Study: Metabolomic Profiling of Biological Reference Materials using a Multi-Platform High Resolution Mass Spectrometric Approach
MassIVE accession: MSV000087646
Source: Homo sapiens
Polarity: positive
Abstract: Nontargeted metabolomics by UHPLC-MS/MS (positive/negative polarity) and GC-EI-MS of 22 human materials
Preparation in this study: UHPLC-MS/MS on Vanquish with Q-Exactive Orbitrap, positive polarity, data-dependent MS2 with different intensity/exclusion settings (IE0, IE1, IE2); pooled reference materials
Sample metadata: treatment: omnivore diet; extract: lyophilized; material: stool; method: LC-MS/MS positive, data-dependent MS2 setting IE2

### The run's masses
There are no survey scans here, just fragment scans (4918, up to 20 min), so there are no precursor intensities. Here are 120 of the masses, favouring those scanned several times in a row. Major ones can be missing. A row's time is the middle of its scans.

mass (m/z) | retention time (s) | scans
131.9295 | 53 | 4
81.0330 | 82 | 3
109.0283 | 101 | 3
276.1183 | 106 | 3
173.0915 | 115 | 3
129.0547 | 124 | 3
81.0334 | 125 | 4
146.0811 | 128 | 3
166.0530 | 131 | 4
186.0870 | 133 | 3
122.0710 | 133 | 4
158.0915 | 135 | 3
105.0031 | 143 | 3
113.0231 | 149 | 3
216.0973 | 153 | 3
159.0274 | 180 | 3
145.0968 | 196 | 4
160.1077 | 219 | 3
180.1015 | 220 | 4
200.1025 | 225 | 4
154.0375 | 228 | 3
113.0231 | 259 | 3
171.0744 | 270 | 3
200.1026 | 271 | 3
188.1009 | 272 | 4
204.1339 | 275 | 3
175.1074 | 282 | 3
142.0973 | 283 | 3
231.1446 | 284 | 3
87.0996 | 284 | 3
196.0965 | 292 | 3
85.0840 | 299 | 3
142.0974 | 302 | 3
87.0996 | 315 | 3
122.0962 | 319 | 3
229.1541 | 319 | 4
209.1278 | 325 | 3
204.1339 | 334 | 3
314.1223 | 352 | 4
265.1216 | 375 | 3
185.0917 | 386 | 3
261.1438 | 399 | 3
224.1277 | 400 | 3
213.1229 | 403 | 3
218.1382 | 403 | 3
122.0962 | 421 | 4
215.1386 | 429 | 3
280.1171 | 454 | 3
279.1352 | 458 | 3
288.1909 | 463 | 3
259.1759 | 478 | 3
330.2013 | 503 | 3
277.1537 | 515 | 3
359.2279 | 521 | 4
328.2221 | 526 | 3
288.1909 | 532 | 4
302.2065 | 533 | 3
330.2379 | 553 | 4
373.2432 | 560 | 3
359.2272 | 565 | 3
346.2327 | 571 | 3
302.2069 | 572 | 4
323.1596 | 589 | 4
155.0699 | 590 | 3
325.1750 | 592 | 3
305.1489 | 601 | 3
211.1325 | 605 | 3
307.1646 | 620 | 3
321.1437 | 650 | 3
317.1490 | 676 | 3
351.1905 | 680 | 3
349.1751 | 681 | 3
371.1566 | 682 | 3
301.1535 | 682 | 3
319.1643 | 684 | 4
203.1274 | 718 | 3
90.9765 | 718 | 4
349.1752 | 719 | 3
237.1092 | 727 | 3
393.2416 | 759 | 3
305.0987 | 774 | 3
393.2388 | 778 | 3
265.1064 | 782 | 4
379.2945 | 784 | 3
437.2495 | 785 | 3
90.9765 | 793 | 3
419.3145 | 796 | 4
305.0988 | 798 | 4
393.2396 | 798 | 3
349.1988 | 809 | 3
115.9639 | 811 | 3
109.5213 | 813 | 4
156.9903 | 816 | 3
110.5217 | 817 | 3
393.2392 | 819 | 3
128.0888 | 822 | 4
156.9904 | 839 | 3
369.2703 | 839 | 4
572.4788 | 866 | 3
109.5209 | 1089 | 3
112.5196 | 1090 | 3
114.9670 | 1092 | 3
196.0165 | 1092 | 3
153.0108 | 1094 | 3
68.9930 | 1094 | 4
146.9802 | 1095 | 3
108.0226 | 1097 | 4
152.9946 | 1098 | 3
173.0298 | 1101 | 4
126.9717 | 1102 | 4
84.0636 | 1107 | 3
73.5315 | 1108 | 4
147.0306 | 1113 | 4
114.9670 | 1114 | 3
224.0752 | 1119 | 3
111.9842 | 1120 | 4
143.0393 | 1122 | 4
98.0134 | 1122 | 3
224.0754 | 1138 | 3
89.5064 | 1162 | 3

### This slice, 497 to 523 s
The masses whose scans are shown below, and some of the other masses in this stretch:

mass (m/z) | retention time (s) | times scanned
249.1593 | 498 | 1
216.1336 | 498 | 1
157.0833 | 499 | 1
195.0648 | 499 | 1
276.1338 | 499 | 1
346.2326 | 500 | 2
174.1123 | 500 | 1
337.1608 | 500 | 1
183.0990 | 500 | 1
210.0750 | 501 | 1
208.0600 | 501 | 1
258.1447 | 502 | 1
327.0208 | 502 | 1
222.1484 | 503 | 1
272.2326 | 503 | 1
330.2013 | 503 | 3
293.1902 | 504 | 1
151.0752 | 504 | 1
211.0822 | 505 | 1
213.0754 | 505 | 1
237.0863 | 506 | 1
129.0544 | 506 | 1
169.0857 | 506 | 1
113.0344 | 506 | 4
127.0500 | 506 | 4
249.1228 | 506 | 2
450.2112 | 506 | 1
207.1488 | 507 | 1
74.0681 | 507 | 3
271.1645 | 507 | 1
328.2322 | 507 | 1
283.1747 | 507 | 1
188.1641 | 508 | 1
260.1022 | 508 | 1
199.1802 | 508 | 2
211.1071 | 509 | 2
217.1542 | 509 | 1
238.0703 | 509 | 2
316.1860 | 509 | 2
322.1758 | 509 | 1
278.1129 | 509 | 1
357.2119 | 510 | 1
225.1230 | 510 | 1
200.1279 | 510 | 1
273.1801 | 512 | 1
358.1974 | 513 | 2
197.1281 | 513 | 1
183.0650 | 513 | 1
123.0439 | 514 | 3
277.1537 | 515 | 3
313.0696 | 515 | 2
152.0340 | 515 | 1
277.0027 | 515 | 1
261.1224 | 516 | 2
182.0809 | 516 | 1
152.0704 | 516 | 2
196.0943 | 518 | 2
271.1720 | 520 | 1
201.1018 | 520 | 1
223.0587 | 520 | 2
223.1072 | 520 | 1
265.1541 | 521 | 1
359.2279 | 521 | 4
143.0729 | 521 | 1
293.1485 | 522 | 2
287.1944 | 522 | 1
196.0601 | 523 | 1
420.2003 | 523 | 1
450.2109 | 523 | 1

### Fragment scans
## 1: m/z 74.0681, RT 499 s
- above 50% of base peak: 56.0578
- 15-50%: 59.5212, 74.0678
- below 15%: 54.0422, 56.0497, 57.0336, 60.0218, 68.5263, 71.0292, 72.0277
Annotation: Tentative composition C4H9O+. What was isolated is the M+1 isotope of that ion.

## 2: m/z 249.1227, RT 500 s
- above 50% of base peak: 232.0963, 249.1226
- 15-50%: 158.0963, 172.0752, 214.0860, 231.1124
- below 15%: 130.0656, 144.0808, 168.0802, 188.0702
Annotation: The ion is C13H17N2O3+.
Peak assignments:
130.0656 = C9H8N+ (C4H9NO3 lost)
144.0808 = C10H10N+ (C3H7NO3 lost)
158.0963 = C11H12N+ (C2H5NO3 lost)
168.0802 = C12H10N+
172.0752 = C11H10NO+ (C2H7NO2 lost)
188.0702 = C11H10NO2+ (C2H7NO lost)
214.0860 = C13H12NO2+ (H2O + NH3 lost)
231.1124 = C13H15N2O2+ (H2O lost)
232.0963 = C13H14NO3+ (NH3 lost)
249.1226 = precursor

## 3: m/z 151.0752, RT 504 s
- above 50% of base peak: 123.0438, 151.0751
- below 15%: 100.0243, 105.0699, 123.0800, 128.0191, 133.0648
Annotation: The ion is C9H11O2+.
Peak assignments:
105.0699 = C8H9+ (CH2O2 lost)
123.0438 = C7H7O2+ (C2H4 lost)
123.0800 = C8H11O+ (CO lost)
133.0648 = C9H9O+ (H2O lost)
151.0751 = precursor

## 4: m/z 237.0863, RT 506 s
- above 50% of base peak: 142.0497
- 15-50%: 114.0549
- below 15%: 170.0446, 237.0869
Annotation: C11H13N2O4+; most likely C11H12N2O4 as [M+H]+. No structure assigned.
Peak assignments:
114.0549 = C5H8NO2+ (C6H5NO2 lost)
142.0497 = C6H8NO3+ (C5H5NO lost)
170.0446 = C7H8NO4+ (C4H5N lost)
237.0869 = precursor
Chance of each structure for C11H12N2O4 [M+H]+:
0.16 O=C(CN1C(=O)CCC1C(=O)O)c1ccc[nH]1 (in silico)
0.84 other

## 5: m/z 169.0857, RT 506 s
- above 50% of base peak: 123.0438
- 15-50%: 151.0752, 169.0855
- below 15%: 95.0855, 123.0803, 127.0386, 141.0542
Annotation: The ion is C9H13O3+.
Peak assignments:
95.0855 = C7H11+ (C2H2O3 lost)
123.0438 = C7H7O2+ (C2H6O lost)
123.0803 = C8H11O+ (CH2O2 lost)
127.0386 = C6H7O3+ (C3H6 lost)
141.0542 = C7H9O3+ (C2H4 lost)
151.0752 = C9H11O2+ (H2O lost)
169.0855 = precursor

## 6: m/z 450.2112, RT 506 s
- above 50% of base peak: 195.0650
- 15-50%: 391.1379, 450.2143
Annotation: C23H32NO8+; most likely C23H32NO8 as [M]+. No structure assigned. Class: Benzene and substituted derivatives.
Peak assignments:
195.0650 = C10H11O4+
391.1379 = C20H23O8+ (C3H9N lost)
450.2143 = precursor
Chance of each structure for C23H32NO8 [M]+:
0.20 COc1cc(C(O)C(CO)Oc2ccc(C(=O)OCC[N+](C)(C)C)cc2OC)ccc1O (in silico)
0.80 other

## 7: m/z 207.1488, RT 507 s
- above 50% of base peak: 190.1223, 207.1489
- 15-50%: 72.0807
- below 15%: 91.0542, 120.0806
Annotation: C12H19N2O+; most likely C12H18N2O as [M+H]+. No structure assigned. Class: Benzene and substituted derivatives.
Peak assignments:
72.0807 = C4H10N+ (C8H9NO lost)
91.0542 = C7H7+ (C5H12N2O lost)
120.0806 = C8H10N+ (C4H9NO lost)
190.1223 = C12H16NO+ (NH3 lost)
207.1489 = precursor
Chance of each structure for C12H18N2O [M+H]+:
0.22 N-(4-aminobutyl)-2-phenylacetamide, NCCCCNC(=O)Cc1ccccc1 (in silico)
0.78 other

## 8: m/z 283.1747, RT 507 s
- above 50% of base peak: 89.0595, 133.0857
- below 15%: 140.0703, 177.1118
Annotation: [M+H]+, C12H26O7, OCCOCCOCCOCCOCCOCCO, Hexaethylene glycol [level 2]. Class: Organic oxygen compounds / Organooxygen compounds.
Peak assignments:
89.0595 = C4H9O2+ (piece *CCOCCO)
133.0857 = C6H13O3+ (piece *CCOCCOCCO)
177.1118 = C8H17O4+ (piece *CCOCCOCCOCCO)

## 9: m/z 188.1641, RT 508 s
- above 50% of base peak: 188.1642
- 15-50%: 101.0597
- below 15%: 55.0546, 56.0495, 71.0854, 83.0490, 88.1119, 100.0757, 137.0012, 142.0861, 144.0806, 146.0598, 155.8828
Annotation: C10H22NO2+; most likely C10H21NO2 as [M+H]+. No structure assigned.
Peak assignments:
55.0546 = C4H7+ (C6H15NO2 lost)
56.0495 = C3H6N+ (C7H16O2 lost)
71.0854 = C5H11+ (C5H11NO2 lost)
83.0490 = C5H7O+
88.1119 = C5H14N+ (C5H8O2 lost)
100.0757 = C5H10NO+ (C5H12O lost)
101.0597 = C5H9O2+ (C5H13N lost)
188.1642 = precursor

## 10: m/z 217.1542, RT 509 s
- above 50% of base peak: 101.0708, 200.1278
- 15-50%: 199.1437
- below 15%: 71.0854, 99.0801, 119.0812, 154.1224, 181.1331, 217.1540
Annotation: C10H21N2O3+; most likely C10H20N2O3 as [M+H]+. No structure assigned. Class: Carboxylic acids and derivatives.
Peak assignments:
71.0854 = C5H11+ (C5H10N2O3 lost)
99.0801 = C6H11O+ (C4H10N2O2 lost)
101.0708 = C4H9N2O+ (C6H12O2 lost)
119.0812 = C4H11N2O2+ (C6H10O lost)
154.1224 = C9H16NO+ (CH5NO2 lost)
181.1331 = C10H17N2O+ (2 H2O lost)
199.1437 = C10H19N2O2+ (H2O lost)
200.1278 = C10H18NO3+ (NH3 lost)
217.1540 = precursor
Chance of each structure for C10H20N2O3 [M+H]+:
0.22 CCCCCC(=O)NC(CCN)C(=O)O (in silico)
0.78 other

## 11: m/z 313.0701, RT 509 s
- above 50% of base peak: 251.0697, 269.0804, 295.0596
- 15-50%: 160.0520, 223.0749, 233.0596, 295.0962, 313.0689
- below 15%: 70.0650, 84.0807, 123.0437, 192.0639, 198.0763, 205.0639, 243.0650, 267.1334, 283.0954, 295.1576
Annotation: C17H13O6+; most likely C17H12O6 as [M+H]+. No structure assigned. A better scan would help confirm this.
Peak assignments:
123.0437 = C7H7O2+ (C10H6O4 lost)
160.0520 = C10H8O2+•
205.0639 = C15H9O+ (C2H4O5 lost)
223.0749 = C15H11O2+ (C2H2O4 lost)
233.0596 = C16H9O2+ (CH4O4 lost)
243.0650 = C14H11O4+ (C3H2O2 lost)
251.0697 = C16H11O3+ (CH2O3 lost)
269.0804 = C16H13O4+ (CO2 lost)
295.0596 = C17H11O5+ (H2O lost)
313.0689 = precursor
Chance of each structure for C17H12O6 [M+H]+:
0.31 O=C(O)c1cc(-c2ccc(O)c(O)c2)c2cc(O)c(O)cc2c1
0.69 other

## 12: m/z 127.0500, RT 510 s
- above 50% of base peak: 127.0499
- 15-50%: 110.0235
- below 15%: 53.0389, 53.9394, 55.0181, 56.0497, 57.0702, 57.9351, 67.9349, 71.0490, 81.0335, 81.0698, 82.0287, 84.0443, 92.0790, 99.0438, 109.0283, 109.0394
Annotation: Level 3: C5H6N2O2 | [M+H]+ | Thymine or isomer | Cc1cnc(O)nc1O.
Peak assignments:
56.0497 = C3H6N+ (C2HNO2 lost)
82.0287 = C4H4NO+ (CH3NO lost)
84.0443 = C4H6NO+ (HNCO lost)
109.0394 = C5H5N2O+ (H2O lost)
110.0235 = C5H4NO2+ (NH3 lost)
127.0499 = precursor

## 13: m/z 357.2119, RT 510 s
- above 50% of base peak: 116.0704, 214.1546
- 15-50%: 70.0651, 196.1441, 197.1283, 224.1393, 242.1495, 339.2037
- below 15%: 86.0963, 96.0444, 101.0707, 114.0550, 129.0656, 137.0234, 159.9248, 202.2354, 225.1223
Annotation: C16H29N4O5+; most likely C16H28N4O5 as [M+H]+. No structure assigned. Class: Carboxylic acids and derivatives.
Peak assignments:
70.0651 = C4H8N+
86.0963 = C5H12N+
96.0444 = C5H6NO+
101.0707 = C4H9N2O+
114.0550 = C5H8NO2+
116.0704 = C5H10NO2+
129.0656 = C5H9N2O2+
137.0234 = C7H5O3+
196.1441 = C10H18N3O+ (C6H11NO4 lost)
197.1283 = C10H17N2O2+ (C6H12N2O3 lost)
214.1546 = C10H20N3O2+ (C6H9NO3 lost)
224.1393 = C11H18N3O2+ (C5H11NO3 lost)
225.1223 = C11H17N2O3+ (C5H12N2O2 lost)
242.1495 = C11H20N3O3+ (C5H9NO2 lost)
Chance of each structure for C16H28N4O5 [M+H]+:
0.46 Gln-Leu-Pro, CC(C)CC(NC(=O)C(N)CCC(N)=O)C(=O)N1CCCC1C(=O)O
0.12 Gln-Ile-Pro, CCC(C)C(NC(=O)C(N)CCC(N)=O)C(=O)N1CCCC1C(=O)O
0.42 other

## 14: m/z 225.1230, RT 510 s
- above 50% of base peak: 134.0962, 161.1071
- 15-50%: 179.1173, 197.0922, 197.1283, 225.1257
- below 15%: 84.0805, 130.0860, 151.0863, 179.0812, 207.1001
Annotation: The ion is C11H17N2O3+. Class: Carboxylic acids and derivatives.
Peak assignments:
84.0805 = C5H10N+ (C6H7NO3 lost)
130.0860 = C6H12NO2+ (C5H5NO lost)
134.0962 = C9H12N+ (C2H5NO3 lost)
151.0863 = C8H11N2O+ (C3H6O2 lost)
161.1071 = C10H13N2+ (CH2O2 + H2O lost)
179.0812 = C9H11N2O2+ (C2H6O lost)
179.1173 = C10H15N2O+ (CH2O2 lost)
197.0922 = C9H13N2O3+ (C2H4 lost)
197.1283 = C10H17N2O2+ (CO lost)
225.1257 = precursor

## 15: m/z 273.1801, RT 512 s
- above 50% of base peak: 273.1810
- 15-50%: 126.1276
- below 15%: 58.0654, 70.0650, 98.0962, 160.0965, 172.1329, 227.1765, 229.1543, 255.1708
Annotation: The ion is C13H25N2O4+. Class: Carboxylic acids and derivatives.
Peak assignments:
58.0654 = C3H8N+
70.0650 = C4H8N+
98.0962 = C6H12N+ (C7H13NO4 lost)
126.1276 = C8H16N+ (C5H9NO4 lost)
160.0965 = C7H14NO3+ (C6H11NO lost)
172.1329 = C9H18NO2+ (C4H7NO2 lost)
229.1543 = C11H21N2O3+ (C2H4O lost)
255.1708 = C13H23N2O3+ (H2O lost)
273.1810 = precursor

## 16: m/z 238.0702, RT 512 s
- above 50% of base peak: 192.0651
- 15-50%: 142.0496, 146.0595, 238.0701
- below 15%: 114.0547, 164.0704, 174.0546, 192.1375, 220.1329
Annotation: C11H12NO5+; most likely C11H11NO5 as [M+H]+. No structure assigned.
Peak assignments:
114.0547 = C5H8NO2+ (C6H4O3 lost)
142.0496 = C6H8NO3+ (C5H4O2 lost)
146.0595 = C9H8NO+ (C2H4O4 lost)
164.0704 = C9H10NO2+ (C2H2O3 lost)
174.0546 = C10H8NO2+ (CH2O2 + H2O lost)
192.0651 = C10H10NO3+ (CH2O2 lost)
238.0701 = precursor
Chance of each structure:
0.22 O=C(CN1C(=O)CCC1C(=O)O)c1ccco1 as [M+H]+
0.11 2-[[2-(furan-2-yl)-2-oxoethyl]amino]pentanedioic acid, O=C(O)CCC(NCC(=O)c1ccco1)C(=O)O as [M+H-H2O]+
0.67 other

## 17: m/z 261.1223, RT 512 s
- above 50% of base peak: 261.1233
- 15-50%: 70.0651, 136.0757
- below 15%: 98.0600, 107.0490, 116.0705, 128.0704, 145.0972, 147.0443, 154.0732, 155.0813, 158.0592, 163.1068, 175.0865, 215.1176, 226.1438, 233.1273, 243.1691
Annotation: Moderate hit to cyclo(tyrosyl-prolyl), O=C1C(Cc2ccc(O)cc2)N=C(O)C2CCCN12; C14H16N2O3 as [M+H]+. The formula is firmer than the structure. Compound class: Organic acids and derivatives > Carboxylic acids and derivatives.
Peak assignments:
70.0651 = C4H8N+ (C10H9NO3 lost)
98.0600 = C5H8NO+ (C9H9NO2 lost)
107.0490 = C7H7O+ (C7H10N2O2 lost)
136.0757 = C8H10NO+ (C6H7NO2 lost)
147.0443 = C9H7O2+ (C5H10N2O lost)
155.0813 = C7H11N2O2+ (C7H6O lost)
233.1273 = C13H17N2O2+ (CO lost)
261.1233 = precursor

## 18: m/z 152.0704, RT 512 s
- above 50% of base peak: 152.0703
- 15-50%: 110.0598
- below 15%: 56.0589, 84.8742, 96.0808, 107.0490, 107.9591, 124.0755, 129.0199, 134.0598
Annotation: The ion is C8H10NO2+.
Peak assignments:
96.0808 = C6H10N+ (C2O2 lost)
107.0490 = C7H7O+ (CH3NO lost)
110.0598 = C6H8NO+ (C2H2O lost)
124.0755 = C7H10NO+ (CO lost)
134.0598 = C8H8NO+ (H2O lost)
152.0703 = precursor

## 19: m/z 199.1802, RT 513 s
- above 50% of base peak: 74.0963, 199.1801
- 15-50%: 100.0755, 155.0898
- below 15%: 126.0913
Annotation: C11H23N2O+; most likely C11H22N2O as [M+H]+. No structure assigned.
Peak assignments:
74.0963 = C4H12N+ (C7H11NO lost)
100.0755 = C5H10NO+ (C6H13N lost)
126.0913 = C7H12NO+ (C4H11N lost)
199.1801 = precursor
Chance of each structure for C11H22N2O [M+H]+:
0.24 3-cyclohexyl-1,1-diethylurea, CCN(CC)C(=O)NC1CCCCC1
0.06 3-(cyclopentylmethyl)-1,1-diethylurea, CCN(CC)C(=O)NCC1CCCC1
0.70 other

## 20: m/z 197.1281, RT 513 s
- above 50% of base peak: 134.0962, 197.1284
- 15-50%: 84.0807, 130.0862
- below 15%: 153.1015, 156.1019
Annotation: The ion is C10H17N2O2+.
Peak assignments:
84.0807 = C5H10N+ (C5H7NO2 lost)
130.0862 = C6H12NO2+ (C4H5N lost)
134.0962 = C9H12N+ (CH5NO2 lost)
153.1015 = C8H13N2O+ (C2H4O lost)
156.1019 = C8H14NO2+ (C2H3N lost)
197.1284 = precursor

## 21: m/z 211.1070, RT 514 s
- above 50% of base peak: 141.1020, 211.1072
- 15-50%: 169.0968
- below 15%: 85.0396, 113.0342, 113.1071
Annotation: The ion is C10H15N2O3+. Class: Carboxylic acids and derivatives.
Peak assignments:
85.0396 = C3H5N2O+ (C7H10O2 lost)
113.0342 = C4H5N2O2+ (C6H10O lost)
113.1071 = C6H13N2+ (C4H2O3 lost)
141.1020 = C7H13N2O+ (C3H2O2 lost)
169.0968 = C8H13N2O2+ (C2H2O lost)
211.1072 = precursor

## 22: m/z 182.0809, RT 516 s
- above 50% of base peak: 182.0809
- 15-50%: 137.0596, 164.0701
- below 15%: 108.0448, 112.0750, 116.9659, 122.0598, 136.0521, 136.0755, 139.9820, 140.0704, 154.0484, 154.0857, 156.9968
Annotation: The ion is C9H12NO3+.
Peak assignments:
108.0448 = C6H6NO+ (C3H6O2 lost)
112.0750 = C6H10NO+ (C3H2O2 lost)
122.0598 = C7H8NO+ (C2H4O2 lost)
136.0521 = C8H8O2+•
136.0755 = C8H10NO+ (CH2O2 lost)
137.0596 = C8H9O2+ (CH3NO lost)
140.0704 = C7H10NO2+ (C2H2O lost)
154.0857 = C8H12NO2+ (CO lost)
164.0701 = C9H10NO2+ (H2O lost)
182.0809 = precursor

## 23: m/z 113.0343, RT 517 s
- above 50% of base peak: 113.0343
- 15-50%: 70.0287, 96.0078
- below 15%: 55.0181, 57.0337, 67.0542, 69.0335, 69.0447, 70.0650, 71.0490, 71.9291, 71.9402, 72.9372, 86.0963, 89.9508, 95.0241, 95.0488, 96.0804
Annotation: C4H5N2O2+; most likely C4H4N2O2 as [M+H]+. No structure assigned.
Peak assignments:
55.0181 = C3H3O+ (CH2N2O lost)
57.0337 = C3H5O+ (CN2O lost)
69.0447 = C3H5N2+ (CO2 lost)
70.0287 = C3H4NO+ (HNCO lost)
95.0241 = C4H3N2O+ (H2O lost)
96.0078 = C4H2NO2+ (NH3 lost)
113.0343 = precursor
Chance of each structure for C4H4N2O2 [M+H]+:
0.32 Uracil, O=c1cc[nH]c(=O)[nH]1
0.68 other

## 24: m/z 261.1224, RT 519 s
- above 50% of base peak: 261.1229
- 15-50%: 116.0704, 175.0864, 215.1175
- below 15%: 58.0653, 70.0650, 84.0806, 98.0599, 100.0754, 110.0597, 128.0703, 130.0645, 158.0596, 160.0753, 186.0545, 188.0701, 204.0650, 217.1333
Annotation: C14H17N2O3+; most likely C14H16N2O3 as [M+H]+. No structure assigned.
Peak assignments:
58.0653 = C3H8N+
70.0650 = C4H8N+ (C10H9NO3 lost)
84.0806 = C5H10N+ (C9H7NO3 lost)
98.0599 = C5H8NO+ (C9H9NO2 lost)
100.0754 = C5H10NO+ (C9H7NO2 lost)
110.0597 = C6H8NO+ (C8H9NO2 lost)
116.0704 = C5H10NO2+ (C9H7NO lost)
128.0703 = C6H10NO2+ (C8H7NO lost)
130.0645 = C9H8N+ (C5H9NO3 lost)
158.0596 = C10H8NO+ (C4H9NO2 lost)
160.0753 = C10H10NO+ (C4H7NO2 lost)
175.0864 = C10H11N2O+ (C4H6O2 lost)
186.0545 = C11H8NO2+ (C3H9NO lost)
188.0701 = C11H10NO2+ (C3H7NO lost)
204.0650 = C11H10NO3+ (C3H7N lost)
215.1175 = C13H15N2O+ (CH2O2 lost)
217.1333 = C13H17N2O+ (CO2 lost)
261.1229 = precursor
Chance of each structure for C14H16N2O3 [M+H]+:
0.07 CC1(C)NC(C(=O)O)CC12C(=O)Nc1ccccc12 (in silico)
0.03 CCC1NC(C(=O)O)CC12C(=O)Nc1ccccc12 (in silico)
0.90 other

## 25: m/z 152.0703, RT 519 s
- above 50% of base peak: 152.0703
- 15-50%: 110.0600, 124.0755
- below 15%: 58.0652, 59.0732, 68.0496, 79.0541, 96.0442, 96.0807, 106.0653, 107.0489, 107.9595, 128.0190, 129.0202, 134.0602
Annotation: The ion is C8H10NO2+.
Peak assignments:
68.0496 = C4H6N+ (C4H4O2 lost)
79.0541 = C6H7+ (C2H3NO2 lost)
96.0442 = C5H6NO+ (C3H4O lost)
96.0807 = C6H10N+ (C2O2 lost)
106.0653 = C7H8N+ (CH2O2 lost)
107.0489 = C7H7O+ (CH3NO lost)
110.0600 = C6H8NO+ (C2H2O lost)
124.0755 = C7H10NO+ (CO lost)
134.0602 = C8H8NO+ (H2O lost)
152.0703 = precursor

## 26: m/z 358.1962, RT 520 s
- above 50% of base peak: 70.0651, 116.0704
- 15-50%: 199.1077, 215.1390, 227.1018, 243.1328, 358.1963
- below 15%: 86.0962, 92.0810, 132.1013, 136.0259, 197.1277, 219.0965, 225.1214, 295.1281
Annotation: C16H28N3O6+; most likely C16H27N3O6 as [M+H]+. No structure assigned. Class: Carboxylic acids and derivatives.
Peak assignments:
70.0651 = C4H8N+
86.0962 = C5H12N+
116.0704 = C5H10NO2+
132.1013 = C6H14NO2+
197.1277 = C10H17N2O2+ (C6H11NO4 lost)
199.1077 = C9H15N2O3+ (C7H13NO3 lost)
215.1390 = C10H19N2O3+ (C6H9NO3 lost)
219.0965 = C8H15N2O5+ (C8H13NO lost)
227.1018 = C10H15N2O4+ (C6H13NO2 lost)
243.1328 = C11H19N2O4+ (C5H9NO2 lost)
295.1281 = C14H19N2O5+
358.1963 = precursor
Chance of each structure for C16H27N3O6 [M+H]+:
0.09 Glu-Leu-Pro, CC(C)CC(NC(=O)C(N)CCC(=O)O)C(=O)N1CCCC1C(=O)O
0.05 Ile-Glu-Pro, CCC(C)C(N)C(=O)NC(CCC(=O)O)C(=O)N1CCCC1C(=O)O
0.04 Leu-Glu-Pro, CC(C)CC(N)C(=O)NC(CCC(=O)O)C(=O)N1CCCC1C(=O)O
0.03 Glu-Ile-Pro, CCC(C)C(NC(=O)C(N)CCC(=O)O)C(=O)N1CCCC1C(=O)O
0.79 other

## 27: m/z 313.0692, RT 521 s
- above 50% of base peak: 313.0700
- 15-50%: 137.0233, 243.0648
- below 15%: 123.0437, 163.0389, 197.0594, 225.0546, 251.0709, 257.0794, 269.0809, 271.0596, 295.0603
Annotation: The ion is C17H13O6+.
Peak assignments:
123.0437 = C7H7O2+ (C10H6O4 lost)
137.0233 = C7H5O3+ (C10H8O3 lost)
163.0389 = C9H7O3+ (C8H6O3 lost)
197.0594 = C13H9O2+ (C4H4O4 lost)
225.0546 = C14H9O3+ (C3H4O3 lost)
243.0648 = C14H11O4+ (C3H2O2 lost)
269.0809 = C16H13O4+ (CO2 lost)
271.0596 = C15H11O5+ (C2H2O lost)
295.0603 = C17H11O5+ (H2O lost)
313.0700 = precursor
Chance of each structure for C17H12O6 [M+H]+:
0.23 7,7'-dihydroxy-4,4'-spirobi[3H-chromene]-2,2'-dione, O=C1CC2(CC(=O)Oc3cc(O)ccc32)c2ccc(O)cc2O1
0.77 other

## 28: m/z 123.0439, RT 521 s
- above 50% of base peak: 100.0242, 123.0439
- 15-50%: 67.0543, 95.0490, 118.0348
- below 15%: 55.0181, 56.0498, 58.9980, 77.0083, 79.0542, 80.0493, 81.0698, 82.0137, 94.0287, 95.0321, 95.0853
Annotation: C7H7O2+; most likely C7H6O2 as [M+H]+. No structure assigned.

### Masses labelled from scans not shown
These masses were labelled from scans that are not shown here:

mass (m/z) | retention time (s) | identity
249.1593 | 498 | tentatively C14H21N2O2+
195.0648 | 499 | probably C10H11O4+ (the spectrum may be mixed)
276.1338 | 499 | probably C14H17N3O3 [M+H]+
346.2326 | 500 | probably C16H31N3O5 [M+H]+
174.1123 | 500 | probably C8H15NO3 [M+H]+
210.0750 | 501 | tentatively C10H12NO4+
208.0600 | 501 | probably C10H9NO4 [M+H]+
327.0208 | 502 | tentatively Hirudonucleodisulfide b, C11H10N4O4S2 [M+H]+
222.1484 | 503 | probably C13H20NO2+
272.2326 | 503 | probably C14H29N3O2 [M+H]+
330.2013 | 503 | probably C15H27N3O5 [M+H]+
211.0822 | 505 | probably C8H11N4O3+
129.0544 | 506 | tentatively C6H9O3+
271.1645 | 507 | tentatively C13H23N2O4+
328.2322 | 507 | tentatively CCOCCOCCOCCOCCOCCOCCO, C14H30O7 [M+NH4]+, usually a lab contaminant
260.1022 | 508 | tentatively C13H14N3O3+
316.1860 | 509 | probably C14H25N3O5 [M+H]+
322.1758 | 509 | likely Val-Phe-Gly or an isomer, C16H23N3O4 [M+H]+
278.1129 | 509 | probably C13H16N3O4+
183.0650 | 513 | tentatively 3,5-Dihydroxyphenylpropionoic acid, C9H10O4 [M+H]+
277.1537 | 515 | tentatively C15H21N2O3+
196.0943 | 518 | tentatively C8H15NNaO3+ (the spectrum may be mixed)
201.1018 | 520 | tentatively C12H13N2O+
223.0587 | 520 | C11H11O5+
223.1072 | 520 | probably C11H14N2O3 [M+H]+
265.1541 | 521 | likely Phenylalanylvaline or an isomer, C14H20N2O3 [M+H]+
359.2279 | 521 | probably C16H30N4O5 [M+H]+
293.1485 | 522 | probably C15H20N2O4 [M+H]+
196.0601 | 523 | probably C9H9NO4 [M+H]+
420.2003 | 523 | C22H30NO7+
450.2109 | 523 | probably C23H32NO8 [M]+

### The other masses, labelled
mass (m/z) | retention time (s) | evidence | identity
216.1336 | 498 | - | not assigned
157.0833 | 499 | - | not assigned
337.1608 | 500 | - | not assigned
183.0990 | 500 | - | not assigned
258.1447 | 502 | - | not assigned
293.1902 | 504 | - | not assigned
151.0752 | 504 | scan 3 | C9H11O2+
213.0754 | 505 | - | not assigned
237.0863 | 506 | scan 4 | probably C11H12N2O4 [M+H]+
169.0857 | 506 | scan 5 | C9H13O3+
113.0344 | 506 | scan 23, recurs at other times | probably C4H4N2O2 [M+H]+ (perhaps background, or a peak's tail)
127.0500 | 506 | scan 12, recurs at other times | tentatively Thymine or an isomer, C5H6N2O2 [M+H]+ (perhaps background, or a peak's tail)
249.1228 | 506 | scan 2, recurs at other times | C13H17N2O3+ (perhaps background, or a peak's tail)
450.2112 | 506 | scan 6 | probably C23H32NO8 [M]+
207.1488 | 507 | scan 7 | probably C12H18N2O [M+H]+
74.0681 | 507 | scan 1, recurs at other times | perhaps an isotope peak of C4H9O+ (perhaps background, or a peak's tail)
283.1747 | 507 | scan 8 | putatively Hexaethylene glycol, C12H26O7 [M+H]+, usually a lab contaminant
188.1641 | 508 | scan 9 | probably C10H21NO2 [M+H]+
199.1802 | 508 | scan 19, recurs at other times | probably C11H22N2O [M+H]+ (perhaps background, or a peak's tail)
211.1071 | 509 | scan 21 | C10H15N2O3+
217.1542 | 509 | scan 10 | probably C10H20N2O3 [M+H]+
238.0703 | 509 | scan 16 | probably C11H11NO5 [M+H]+
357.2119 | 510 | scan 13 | probably C16H28N4O5 [M+H]+
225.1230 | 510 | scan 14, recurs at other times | C11H17N2O3+ (perhaps background, or a peak's tail)
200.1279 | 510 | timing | probably [M+H-NH3]+ of the molecule that gives 217.1542 (C10H20N2O3)
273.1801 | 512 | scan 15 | C13H25N2O4+
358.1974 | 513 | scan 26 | probably C16H27N3O6 [M+H]+
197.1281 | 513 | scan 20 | C10H17N2O2+
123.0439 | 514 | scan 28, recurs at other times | probably C7H6O2 [M+H]+ (perhaps background, or a peak's tail)
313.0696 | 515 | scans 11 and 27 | probably C17H12O6 [M+H]+
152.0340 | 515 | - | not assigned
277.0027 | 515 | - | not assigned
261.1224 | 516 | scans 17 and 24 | tentatively cyclo(tyrosyl-prolyl) or an isomer, C14H16N2O3 [M+H]+
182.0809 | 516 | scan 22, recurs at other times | C9H12NO3+ (perhaps background, or a peak's tail)
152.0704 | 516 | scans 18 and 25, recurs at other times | C8H10NO2+ (perhaps background, or a peak's tail)
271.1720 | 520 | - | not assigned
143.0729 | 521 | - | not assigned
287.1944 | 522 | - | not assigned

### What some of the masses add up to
- At 509 s, 2 masses probably come from one molecule, C10H20N2O3: 217.1542 [M+H]+ and 200.1279 [M+H-NH3]+.